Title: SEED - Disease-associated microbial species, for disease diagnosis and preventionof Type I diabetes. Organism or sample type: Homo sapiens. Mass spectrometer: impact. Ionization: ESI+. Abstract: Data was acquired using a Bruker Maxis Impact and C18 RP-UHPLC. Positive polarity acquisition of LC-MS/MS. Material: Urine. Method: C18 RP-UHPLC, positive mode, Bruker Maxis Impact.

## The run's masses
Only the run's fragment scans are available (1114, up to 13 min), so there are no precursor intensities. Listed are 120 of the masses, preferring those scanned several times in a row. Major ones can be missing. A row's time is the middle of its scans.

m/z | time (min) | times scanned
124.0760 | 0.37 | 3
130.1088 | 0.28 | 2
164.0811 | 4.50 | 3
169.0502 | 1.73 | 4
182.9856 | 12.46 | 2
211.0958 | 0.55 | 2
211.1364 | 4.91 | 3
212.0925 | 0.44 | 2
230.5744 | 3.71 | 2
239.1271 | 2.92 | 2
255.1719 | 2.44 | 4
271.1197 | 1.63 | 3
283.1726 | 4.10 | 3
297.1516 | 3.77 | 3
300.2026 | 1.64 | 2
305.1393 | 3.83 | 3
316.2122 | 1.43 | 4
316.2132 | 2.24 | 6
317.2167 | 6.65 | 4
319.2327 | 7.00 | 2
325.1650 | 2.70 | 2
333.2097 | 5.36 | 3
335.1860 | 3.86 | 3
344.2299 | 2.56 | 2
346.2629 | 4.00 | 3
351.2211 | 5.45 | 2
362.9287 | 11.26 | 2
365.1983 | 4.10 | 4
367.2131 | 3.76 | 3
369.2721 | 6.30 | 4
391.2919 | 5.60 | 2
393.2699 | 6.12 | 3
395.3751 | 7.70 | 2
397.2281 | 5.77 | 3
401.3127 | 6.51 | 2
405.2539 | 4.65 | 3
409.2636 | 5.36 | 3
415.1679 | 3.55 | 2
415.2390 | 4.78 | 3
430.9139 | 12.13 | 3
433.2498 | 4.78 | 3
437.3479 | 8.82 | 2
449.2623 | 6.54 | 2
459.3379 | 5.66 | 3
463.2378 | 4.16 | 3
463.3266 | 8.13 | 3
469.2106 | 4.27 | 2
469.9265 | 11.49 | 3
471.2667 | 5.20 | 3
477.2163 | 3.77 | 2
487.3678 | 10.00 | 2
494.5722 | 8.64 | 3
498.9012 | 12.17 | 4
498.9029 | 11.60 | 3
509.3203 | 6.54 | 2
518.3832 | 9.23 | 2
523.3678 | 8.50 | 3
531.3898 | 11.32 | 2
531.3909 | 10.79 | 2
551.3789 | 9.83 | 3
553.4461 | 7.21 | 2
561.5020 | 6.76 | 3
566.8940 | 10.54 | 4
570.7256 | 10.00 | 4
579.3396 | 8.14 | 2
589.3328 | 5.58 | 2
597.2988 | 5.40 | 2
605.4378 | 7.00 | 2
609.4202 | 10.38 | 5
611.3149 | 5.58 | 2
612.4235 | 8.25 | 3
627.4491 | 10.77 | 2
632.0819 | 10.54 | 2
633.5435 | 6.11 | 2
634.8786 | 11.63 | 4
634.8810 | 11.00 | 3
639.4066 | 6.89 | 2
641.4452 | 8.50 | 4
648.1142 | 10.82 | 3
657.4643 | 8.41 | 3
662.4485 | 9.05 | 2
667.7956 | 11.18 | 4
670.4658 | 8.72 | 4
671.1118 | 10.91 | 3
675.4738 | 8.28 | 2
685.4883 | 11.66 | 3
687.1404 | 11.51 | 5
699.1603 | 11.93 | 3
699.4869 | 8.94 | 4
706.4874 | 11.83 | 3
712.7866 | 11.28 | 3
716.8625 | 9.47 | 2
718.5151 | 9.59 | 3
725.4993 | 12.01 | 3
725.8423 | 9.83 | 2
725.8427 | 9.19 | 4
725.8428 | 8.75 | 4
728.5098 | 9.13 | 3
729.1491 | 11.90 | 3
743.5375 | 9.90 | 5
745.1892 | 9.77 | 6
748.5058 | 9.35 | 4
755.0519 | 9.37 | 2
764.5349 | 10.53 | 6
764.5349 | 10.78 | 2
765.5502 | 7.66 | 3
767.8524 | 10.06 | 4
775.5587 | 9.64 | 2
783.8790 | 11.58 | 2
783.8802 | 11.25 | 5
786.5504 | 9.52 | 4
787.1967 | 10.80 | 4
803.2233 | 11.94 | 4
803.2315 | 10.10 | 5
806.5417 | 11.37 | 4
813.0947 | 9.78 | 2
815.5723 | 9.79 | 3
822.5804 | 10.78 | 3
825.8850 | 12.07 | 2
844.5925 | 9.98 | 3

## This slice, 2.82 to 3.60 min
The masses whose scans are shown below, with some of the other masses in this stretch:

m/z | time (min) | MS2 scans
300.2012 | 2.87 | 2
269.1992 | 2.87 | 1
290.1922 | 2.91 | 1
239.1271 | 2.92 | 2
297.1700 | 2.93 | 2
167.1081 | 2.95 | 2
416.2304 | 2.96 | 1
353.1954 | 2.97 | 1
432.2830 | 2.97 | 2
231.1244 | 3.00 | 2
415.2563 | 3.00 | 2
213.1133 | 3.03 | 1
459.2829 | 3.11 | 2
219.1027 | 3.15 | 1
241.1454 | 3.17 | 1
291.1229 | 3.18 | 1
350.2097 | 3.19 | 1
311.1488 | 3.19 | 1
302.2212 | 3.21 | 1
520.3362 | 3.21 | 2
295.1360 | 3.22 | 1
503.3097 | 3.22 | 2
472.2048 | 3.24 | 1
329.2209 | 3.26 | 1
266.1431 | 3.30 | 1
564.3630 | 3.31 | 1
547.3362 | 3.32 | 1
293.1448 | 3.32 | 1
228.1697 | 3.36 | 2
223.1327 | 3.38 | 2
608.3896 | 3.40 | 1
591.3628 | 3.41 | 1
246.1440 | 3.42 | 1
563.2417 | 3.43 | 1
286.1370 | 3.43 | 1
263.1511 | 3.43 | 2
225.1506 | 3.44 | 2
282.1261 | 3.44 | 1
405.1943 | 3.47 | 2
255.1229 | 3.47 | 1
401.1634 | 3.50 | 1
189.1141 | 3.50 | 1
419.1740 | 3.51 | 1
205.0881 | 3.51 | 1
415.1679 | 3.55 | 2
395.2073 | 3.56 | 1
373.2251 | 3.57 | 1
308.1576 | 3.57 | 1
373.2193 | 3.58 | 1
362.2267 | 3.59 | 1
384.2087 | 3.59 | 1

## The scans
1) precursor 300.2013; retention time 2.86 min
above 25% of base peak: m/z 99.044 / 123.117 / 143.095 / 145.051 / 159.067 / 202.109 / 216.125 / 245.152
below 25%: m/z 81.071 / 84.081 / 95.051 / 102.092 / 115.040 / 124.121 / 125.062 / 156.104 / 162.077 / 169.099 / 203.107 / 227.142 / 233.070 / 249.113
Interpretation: By mass alone: 156.104 C8H14NO2+, 125.062 C7H9O2+, 95.051 C6H7O+, 84.081 C5H10N+, 81.071 C6H9+. Possible markers: 84.081 (lysine or pipecolate immonium).

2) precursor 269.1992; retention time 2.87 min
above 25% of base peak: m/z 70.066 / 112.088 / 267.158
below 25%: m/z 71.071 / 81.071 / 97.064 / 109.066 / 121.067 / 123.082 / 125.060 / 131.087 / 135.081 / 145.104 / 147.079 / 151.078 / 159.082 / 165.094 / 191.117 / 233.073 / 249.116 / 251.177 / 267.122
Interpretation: By mass alone: 81.071 C6H9+, 70.066 C4H8N+. Possible markers: 70.066 (proline immonium).

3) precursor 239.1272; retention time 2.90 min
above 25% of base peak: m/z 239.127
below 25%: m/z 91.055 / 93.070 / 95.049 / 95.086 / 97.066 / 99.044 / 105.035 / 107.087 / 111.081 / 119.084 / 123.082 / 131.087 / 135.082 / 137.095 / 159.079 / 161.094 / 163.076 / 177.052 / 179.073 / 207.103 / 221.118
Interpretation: Tentative composition C13H19O4+.
Peaks:
  239.127 = precursor
  221.118 = C13H17O3+ loss of H2O
  207.103 = C12H15O3+ loss of CH4O
  163.076 = C10H11O2+ loss of C3H8O2
  159.079 = C11H11O+
  137.095 = C9H13O+
  135.082 = C9H11O+
  131.087 = C10H11+
  123.082 = C8H11O+
  111.081 = C7H11O+
  107.087 = C8H11+
  105.035 = C7H5O+
  99.044 = C5H7O2+
  97.066 = C6H9O+
  95.086 = C7H11+
  95.049 = C6H7O+
  93.070 = C7H9+
  91.055 = C7H7+

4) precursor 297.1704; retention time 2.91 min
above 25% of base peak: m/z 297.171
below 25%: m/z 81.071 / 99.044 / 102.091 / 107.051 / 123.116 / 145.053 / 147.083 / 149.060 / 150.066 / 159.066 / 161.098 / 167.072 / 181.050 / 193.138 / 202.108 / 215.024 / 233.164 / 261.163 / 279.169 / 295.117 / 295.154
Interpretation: By mass alone: 81.071 C6H9+.

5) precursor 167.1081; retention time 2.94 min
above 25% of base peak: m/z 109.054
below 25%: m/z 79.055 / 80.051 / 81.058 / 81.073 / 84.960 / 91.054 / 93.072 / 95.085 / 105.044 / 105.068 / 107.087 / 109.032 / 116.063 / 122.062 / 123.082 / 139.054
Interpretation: Tentative composition C10H15O2+. This scan alone may not settle the call. Much of the strong signal is not assigned to this ion.

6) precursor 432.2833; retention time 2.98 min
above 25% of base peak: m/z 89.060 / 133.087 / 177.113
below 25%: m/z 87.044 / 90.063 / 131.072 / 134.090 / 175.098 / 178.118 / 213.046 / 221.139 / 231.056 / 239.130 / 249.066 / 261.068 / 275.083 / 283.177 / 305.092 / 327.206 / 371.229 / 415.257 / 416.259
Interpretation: [M+NH4]+ of C18H38O10, probably Nonaethylene glycol, OCCOCCOCCOCCOCCOCCOCCOCCOCCO.
Possible structures for C18H38O10 [M+NH4]+ (probability):
  Nonaethylene glycol, OCCOCCOCCOCCOCCOCCOCCOCCOCCO, p=0.86
  other, p=0.14
Peaks:
  415.257 = C18H39O10+ loss of NH3
  221.139 = C10H21O5+ (piece *CCOCCOCCOCCOCCO)
  177.113 = C8H17O4+ (piece *CCOCCOCCOCCO)
  133.087 = C6H13O3+ (piece *CCOCCOCCO)
  89.060 = C4H9O2+ (piece *CCOCCO)
  87.044 = C4H7O2+

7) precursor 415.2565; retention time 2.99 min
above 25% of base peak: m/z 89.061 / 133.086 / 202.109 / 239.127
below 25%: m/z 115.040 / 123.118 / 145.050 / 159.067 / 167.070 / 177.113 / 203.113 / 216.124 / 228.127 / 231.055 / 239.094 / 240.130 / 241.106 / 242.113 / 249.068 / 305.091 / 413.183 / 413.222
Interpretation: Elutes with scan 6, and together they fit one molecule, C18H38O10, as [M+NH4]+ there and [M+H]+ here. [M+H]+ of C18H38O10, probably Nonaethylene glycol, OCCOCCOCCOCCOCCOCCOCCOCCOCCO. Much of the strong signal is not assigned to this ion.

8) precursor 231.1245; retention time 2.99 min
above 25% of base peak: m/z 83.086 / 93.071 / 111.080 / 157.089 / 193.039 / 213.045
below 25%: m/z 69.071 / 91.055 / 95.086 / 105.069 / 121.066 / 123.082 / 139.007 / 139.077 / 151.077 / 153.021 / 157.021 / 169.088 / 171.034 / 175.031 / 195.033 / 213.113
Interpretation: Tentative composition C11H19O5+.

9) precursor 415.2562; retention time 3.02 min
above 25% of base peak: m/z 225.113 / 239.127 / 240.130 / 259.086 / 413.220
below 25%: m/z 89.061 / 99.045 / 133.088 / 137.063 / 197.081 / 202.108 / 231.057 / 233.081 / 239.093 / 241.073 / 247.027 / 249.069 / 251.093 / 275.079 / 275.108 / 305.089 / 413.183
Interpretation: Appears at about the same time as scan 6, and together they fit one molecule, C18H38O10, as [M+NH4]+ there and [M+H]+ here. The ion is then C18H39O10+.

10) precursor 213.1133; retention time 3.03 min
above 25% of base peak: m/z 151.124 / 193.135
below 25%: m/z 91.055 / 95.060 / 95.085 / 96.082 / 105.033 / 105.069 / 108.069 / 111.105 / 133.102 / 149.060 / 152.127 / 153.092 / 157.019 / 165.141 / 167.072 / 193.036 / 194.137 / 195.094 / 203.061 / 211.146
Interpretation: Tentative composition C11H17O4+. Another ion of the same compound would help confirm this. Much of the strong signal is not assigned to this ion.

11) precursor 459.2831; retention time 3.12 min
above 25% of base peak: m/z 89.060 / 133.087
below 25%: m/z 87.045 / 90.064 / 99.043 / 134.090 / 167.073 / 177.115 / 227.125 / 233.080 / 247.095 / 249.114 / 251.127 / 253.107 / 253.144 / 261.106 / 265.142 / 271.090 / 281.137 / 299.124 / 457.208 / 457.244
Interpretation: [M+H]+ of C20H42O11, probably decaethylene glycol, OCCOCCOCCOCCOCCOCCOCCOCCOCCOCCO. This scan alone may not settle the call.
Possible structures for C20H42O11 [M+H]+ (probability):
  decaethylene glycol, OCCOCCOCCOCCOCCOCCOCCOCCOCCOCCO, p=0.76
  other, p=0.24
Peaks:
  251.127 = C14H19O4+
  249.114 = C14H17O4+
  247.095 = C14H15O4+
  233.080 = C13H13O4+
  133.087 = C6H13O3+ (piece *CCOCCOCCO)
  99.043 = C5H7O2+
  89.060 = C4H9O2+ (piece *CCOCCO)
  87.045 = C4H7O2+

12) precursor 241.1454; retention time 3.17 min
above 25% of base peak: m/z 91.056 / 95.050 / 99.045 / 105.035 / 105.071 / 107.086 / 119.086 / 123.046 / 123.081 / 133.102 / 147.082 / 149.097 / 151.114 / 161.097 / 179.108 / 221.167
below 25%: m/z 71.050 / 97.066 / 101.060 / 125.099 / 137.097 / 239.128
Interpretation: Tentative composition C13H21O4+.
Peaks:
  179.108 = C11H15O2+ loss of C2H6O2
  161.097 = C11H13O+
  151.114 = C10H15O+ loss of C3H6O3
  149.097 = C10H13O+ loss of C3H8O3
  147.082 = C10H11O+
  137.097 = C9H13O+
  133.102 = C10H13+
  123.081 = C8H11O+
  123.046 = C7H7O2+
  119.086 = C9H11+
  107.086 = C8H11+
  105.071 = C8H9+
  105.035 = C7H5O+
  101.060 = C5H9O2+
  99.045 = C5H7O2+
  97.066 = C6H9O+
  95.050 = C6H7O+
  91.056 = C7H7+
  71.050 = C4H7O+

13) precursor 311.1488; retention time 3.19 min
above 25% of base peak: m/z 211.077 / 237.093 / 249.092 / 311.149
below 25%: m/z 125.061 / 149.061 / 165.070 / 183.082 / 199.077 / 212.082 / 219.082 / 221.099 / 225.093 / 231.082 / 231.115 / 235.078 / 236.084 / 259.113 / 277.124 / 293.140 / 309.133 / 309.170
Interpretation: Tentative composition C14H24NaO6+. This spectrum alone may not be enough to confirm it. Much of the strong signal is not assigned to this ion.

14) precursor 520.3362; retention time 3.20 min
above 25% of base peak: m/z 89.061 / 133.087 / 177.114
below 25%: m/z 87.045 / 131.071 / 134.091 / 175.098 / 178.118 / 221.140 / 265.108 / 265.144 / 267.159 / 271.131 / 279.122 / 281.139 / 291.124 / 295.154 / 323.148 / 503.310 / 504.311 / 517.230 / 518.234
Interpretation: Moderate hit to undecaethylene glycol, C(COCCO)OCCOCCOCCOCCOCCOCCOCCOCCOCCO; C22H46O12 as [M+NH4]+. The formula is firmer than the structure.
Peaks:
  503.310 = C22H47O12+ loss of NH3
  271.131 = C17H19O3+
  221.140 = C10H21O5+
  177.114 = C8H17O4+
  175.098 = C8H15O4+
  133.087 = C6H13O3+
  131.071 = C6H11O3+
  89.061 = C4H9O2+
  87.045 = C4H7O2+

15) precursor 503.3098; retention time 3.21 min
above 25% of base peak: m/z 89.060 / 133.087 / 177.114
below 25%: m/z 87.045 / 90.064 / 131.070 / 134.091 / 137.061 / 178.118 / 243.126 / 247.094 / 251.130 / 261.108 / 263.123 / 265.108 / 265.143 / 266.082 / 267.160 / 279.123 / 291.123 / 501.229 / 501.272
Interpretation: Elutes with scan 14, and together they fit one molecule, C22H46O12, as [M+NH4]+ there and [M+H]+ here. C22H46O12, [M+H]+: undecaethylene glycol or an isomer (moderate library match). OCCOCCOCCOCCOCCOCCOCCOCCOCCOCCOCCO.
Peaks:
  177.114 = C8H17O4+
  133.087 = C6H13O3+
  131.070 = C6H11O3+
  89.060 = C4H9O2+
  87.045 = C4H7O2+

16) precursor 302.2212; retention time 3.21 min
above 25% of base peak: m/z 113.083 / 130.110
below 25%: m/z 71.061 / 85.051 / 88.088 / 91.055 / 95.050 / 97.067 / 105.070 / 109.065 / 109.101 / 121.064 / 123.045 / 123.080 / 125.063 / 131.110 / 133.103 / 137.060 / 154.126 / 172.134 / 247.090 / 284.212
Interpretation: By mass alone: 88.088 C3H10N3+, 71.061 C3H7N2+. Tentative formulas, best first: C18H28N3O+, score 0.15.

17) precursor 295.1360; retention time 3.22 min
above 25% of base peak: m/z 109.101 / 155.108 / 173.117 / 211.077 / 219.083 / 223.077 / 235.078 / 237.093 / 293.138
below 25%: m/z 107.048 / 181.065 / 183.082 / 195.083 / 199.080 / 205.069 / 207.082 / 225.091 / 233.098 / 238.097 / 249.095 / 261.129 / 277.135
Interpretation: Neutral losses: C2H6O to 249.095. Tentative formulas, best first: C16H23O3S+, score 0.32; C19H19O3+, score 0.13.

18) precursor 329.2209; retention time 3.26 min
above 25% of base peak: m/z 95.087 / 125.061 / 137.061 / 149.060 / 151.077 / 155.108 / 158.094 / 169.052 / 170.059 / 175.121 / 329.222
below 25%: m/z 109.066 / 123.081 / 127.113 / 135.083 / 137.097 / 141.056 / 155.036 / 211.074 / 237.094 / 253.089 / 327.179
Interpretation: C15H29N4O4+; most likely C15H28N4O4 as [M+H]+. No structure assigned. This scan alone may not settle the call.
Peaks:
  329.222 = precursor
  155.108 = C9H15O2+
  149.060 = C9H9O2+
  141.056 = C7H9O3+
  137.097 = C9H13O+
  137.061 = C8H9O2+
  127.113 = C8H15O+
  125.061 = C7H9O2+
  123.081 = C8H11O+
  109.066 = C7H9O+
  95.087 = C7H11+

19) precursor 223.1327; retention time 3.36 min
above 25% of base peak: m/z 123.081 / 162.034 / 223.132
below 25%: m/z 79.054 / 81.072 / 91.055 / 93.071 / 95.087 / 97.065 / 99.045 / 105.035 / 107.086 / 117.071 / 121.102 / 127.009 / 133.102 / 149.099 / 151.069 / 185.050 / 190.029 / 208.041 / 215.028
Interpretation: Tentative composition C13H19O3+. This scan alone may not settle the call.
Peaks:
  223.132 = precursor
  133.102 = C10H13+ loss of C3H6O3
  123.081 = C8H11O+
  121.102 = C9H13+
  117.071 = C9H9+
  107.086 = C8H11+
  105.035 = C7H5O+
  99.045 = C5H7O2+
  97.065 = C6H9O+
  95.087 = C7H11+
  93.071 = C7H9+
  91.055 = C7H7+
  81.072 = C6H9+
  79.054 = C6H7+

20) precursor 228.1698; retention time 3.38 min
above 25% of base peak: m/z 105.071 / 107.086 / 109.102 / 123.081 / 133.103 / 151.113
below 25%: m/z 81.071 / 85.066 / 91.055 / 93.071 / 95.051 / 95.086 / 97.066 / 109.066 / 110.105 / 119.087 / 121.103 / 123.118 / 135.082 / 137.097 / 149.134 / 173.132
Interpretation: C13H23O3+; most likely C13H22O3 as [M+H]+. No structure assigned. What was isolated is the M+1 isotope of that ion.

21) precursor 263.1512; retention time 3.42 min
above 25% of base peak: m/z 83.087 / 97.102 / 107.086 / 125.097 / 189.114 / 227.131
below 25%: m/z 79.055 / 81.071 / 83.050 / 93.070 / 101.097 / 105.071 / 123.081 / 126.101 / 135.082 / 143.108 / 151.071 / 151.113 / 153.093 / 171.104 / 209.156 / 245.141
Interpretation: [M+H]+ of C12H22O6. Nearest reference: MG 9:1;O2; the fit is partial.
Peaks:
  245.141 = C12H21O5+ loss of H2O
  227.131 = C12H19O4+ loss of 2 H2O
  189.114 = C9H17O4+ loss of C3H6O2
  171.104 = C9H15O3+ loss of C3H8O3
  153.093 = C9H13O2+
  143.108 = C8H15O2+
  135.082 = C9H11O+
  125.097 = C8H13O+
  107.086 = C8H11+
  97.102 = C7H13+
  93.070 = C7H9+
  83.087 = C6H11+
  83.050 = C5H7O+
  81.071 = C6H9+
  79.055 = C6H7+

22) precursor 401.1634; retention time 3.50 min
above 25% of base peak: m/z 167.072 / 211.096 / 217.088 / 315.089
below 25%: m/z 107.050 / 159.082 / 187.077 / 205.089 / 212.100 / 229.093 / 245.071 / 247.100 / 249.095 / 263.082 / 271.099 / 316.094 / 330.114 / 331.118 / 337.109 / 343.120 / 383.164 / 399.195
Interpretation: Tentative composition C22H25O7+. Another ion of the same compound would help confirm this.
Peaks:
  343.120 = C19H19O6+ loss of C3H6O
  337.109 = C20H17O5+
  331.118 = C18H19O6+ loss of C4H6O
  315.089 = C17H15O6+ loss of C5H10O
  271.099 = C16H15O4+
  249.095 = C10H17O7+
  247.100 = C14H15O4+
  217.088 = C13H13O3+
  211.096 = C11H15O4+
  187.077 = C12H11O2+
  167.072 = C9H11O3+
  159.082 = C11H11O+
  107.050 = C7H7O+

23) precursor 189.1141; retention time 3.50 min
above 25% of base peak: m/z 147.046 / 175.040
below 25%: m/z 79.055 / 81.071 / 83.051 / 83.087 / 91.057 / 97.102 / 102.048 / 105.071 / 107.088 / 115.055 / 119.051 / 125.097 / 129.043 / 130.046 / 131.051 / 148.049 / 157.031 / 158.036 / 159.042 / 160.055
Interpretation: Composition C9H17O4+; not identified further. Much of the strong signal is not assigned to this ion.

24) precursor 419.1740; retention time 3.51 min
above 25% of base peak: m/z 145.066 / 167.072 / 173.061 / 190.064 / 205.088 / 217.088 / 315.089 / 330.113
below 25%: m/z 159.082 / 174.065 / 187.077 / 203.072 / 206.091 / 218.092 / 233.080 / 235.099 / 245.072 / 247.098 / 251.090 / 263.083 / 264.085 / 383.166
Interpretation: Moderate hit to syringaresinol, COc1cc(C2OCC3C(c4cc(OC)c(O)c(OC)c4)OCC23)cc(OC)c1O; C22H26O8 as [M+H]+. The formula is firmer than the structure.
Peaks:
  315.089 = C17H15O6+
  235.099 = C13H15O4+
  217.088 = C13H13O3+
  205.088 = C12H13O3+
  203.072 = C12H11O3+
  187.077 = C12H11O2+
  173.061 = C11H9O2+
  167.072 = C9H11O3+
  159.082 = C11H11O+
  145.066 = C10H9O+

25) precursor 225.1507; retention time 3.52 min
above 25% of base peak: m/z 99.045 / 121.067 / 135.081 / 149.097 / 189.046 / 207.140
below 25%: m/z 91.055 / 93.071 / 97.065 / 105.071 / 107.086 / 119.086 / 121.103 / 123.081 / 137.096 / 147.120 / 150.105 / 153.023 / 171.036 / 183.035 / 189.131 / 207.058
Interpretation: C13H21O3+; most likely C13H20O3 as [M+H]+. No structure assigned.
Peaks:
  207.140 = C13H19O2+ loss of H2O
  149.097 = C10H13O+ loss of C3H8O2
  137.096 = C9H13O+ loss of C4H8O2
  135.081 = C9H11O+ loss of C4H10O2
  123.081 = C8H11O+
  121.103 = C9H13+
  119.086 = C9H11+
  107.086 = C8H11+
  105.071 = C8H9+
  99.045 = C5H7O2+
  97.065 = C6H9O+
  93.071 = C7H9+
  91.055 = C7H7+

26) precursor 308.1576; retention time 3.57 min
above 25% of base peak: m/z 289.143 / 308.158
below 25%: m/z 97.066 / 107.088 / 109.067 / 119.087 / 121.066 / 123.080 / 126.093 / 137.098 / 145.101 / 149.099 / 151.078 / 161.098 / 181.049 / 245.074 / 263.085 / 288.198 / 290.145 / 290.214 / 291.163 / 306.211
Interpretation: By mass alone: 137.098 C9H13O+, 109.067 C7H9O+.

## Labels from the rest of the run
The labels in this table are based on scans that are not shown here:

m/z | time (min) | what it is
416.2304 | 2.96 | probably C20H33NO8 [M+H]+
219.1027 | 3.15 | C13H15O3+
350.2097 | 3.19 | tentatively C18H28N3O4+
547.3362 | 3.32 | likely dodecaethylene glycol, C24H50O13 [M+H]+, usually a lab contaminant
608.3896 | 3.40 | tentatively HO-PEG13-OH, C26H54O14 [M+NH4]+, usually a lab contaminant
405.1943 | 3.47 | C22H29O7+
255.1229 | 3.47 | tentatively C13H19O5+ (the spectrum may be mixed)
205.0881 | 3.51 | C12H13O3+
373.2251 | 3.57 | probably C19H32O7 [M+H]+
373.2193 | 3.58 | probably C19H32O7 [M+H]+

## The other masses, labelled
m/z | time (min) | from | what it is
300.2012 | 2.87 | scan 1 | no label
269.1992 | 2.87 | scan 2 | no label
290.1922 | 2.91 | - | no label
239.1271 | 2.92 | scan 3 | tentatively C13H19O4+
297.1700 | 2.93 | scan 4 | no label
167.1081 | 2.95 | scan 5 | tentatively C10H15O2+ (the spectrum may be mixed)
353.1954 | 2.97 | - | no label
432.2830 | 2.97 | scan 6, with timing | probably [M+NH4]+ of the molecule that gives 415.2563 (likely Nonaethylene glycol), usually a lab contaminant
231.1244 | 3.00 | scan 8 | tentatively C11H19O5+
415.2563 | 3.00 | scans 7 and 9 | likely Nonaethylene glycol, C18H38O10 [M+H]+ (the spectrum may be mixed), usually a lab contaminant
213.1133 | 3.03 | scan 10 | tentatively C11H17O4+ (the spectrum may be mixed)
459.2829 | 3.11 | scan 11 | likely decaethylene glycol, C20H42O11 [M+H]+, usually a lab contaminant
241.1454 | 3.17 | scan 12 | tentatively C13H21O4+
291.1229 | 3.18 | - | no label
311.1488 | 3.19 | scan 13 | tentatively C14H24NaO6+ (the spectrum may be mixed)
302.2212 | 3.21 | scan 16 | no label
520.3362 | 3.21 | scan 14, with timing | probably [M+NH4]+ of the molecule that gives 503.3097 (tentatively undecaethylene glycol or an isomer), usually a lab contaminant
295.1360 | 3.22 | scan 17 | no label
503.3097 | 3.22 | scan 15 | tentatively undecaethylene glycol or an isomer, C22H46O12 [M+H]+, usually a lab contaminant
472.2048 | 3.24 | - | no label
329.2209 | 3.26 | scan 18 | probably C15H28N4O4 [M+H]+
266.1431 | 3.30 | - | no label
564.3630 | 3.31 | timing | probably [M+NH4]+ of the molecule that gives 547.3362 (likely dodecaethylene glycol), usually a lab contaminant
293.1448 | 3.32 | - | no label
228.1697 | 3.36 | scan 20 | perhaps an isotope peak of C13H23O3+
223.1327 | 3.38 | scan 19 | tentatively C13H19O3+
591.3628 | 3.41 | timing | probably [M+H]+ of the molecule that gives 608.3896 (tentatively HO-PEG13-OH), usually a lab contaminant
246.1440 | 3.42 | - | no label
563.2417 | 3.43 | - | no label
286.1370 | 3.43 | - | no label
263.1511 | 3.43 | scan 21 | tentatively MG 9:1;O2 or an isomer, C12H22O6 [M+H]+
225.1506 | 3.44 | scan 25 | probably C13H20O3 [M+H]+
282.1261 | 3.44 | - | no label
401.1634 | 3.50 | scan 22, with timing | probably [M+H-H2O]+ of the molecule that gives 419.1740 (tentatively syringaresinol or an isomer)
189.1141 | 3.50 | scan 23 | probably C9H17O4+ (the spectrum may be mixed)
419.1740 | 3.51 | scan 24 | tentatively syringaresinol or an isomer, C22H26O8 [M+H]+
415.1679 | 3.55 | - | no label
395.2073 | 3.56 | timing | probably [M+Na]+ of the molecule that gives 373.2251 (C19H32O7)
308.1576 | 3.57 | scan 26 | no label
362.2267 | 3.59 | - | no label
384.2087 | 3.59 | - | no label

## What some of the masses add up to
- At 3.00 min, 2 masses probably come from one molecule, likely Nonaethylene glycol (C18H38O10), usually a lab contaminant: 415.2563 [M+H]+ and 432.2830 [M+NH4]+.
- At 3.22 min, 2 masses probably come from one molecule, tentatively undecaethylene glycol or an isomer (C22H46O12), usually a lab contaminant: 503.3097 [M+H]+ and 520.3362 [M+NH4]+.
- At 3.32 min, 2 masses probably come from one molecule, likely dodecaethylene glycol (C24H50O13), usually a lab contaminant: 547.3362 [M+H]+ and 564.3630 [M+NH4]+.
- At 3.40 min, 2 masses probably come from one molecule, tentatively HO-PEG13-OH (C26H54O14), usually a lab contaminant: 608.3896 [M+NH4]+ and 591.3628 [M+H]+.
- At 3.51 min, 2 masses probably come from one molecule, tentatively syringaresinol or an isomer (C22H26O8): 419.1740 [M+H]+ and 401.1634 [M+H-H2O]+.
- At 3.57 min, 2 masses probably come from one molecule, C19H32O7: 373.2251 [M+H]+ and 395.2073 [M+Na]+.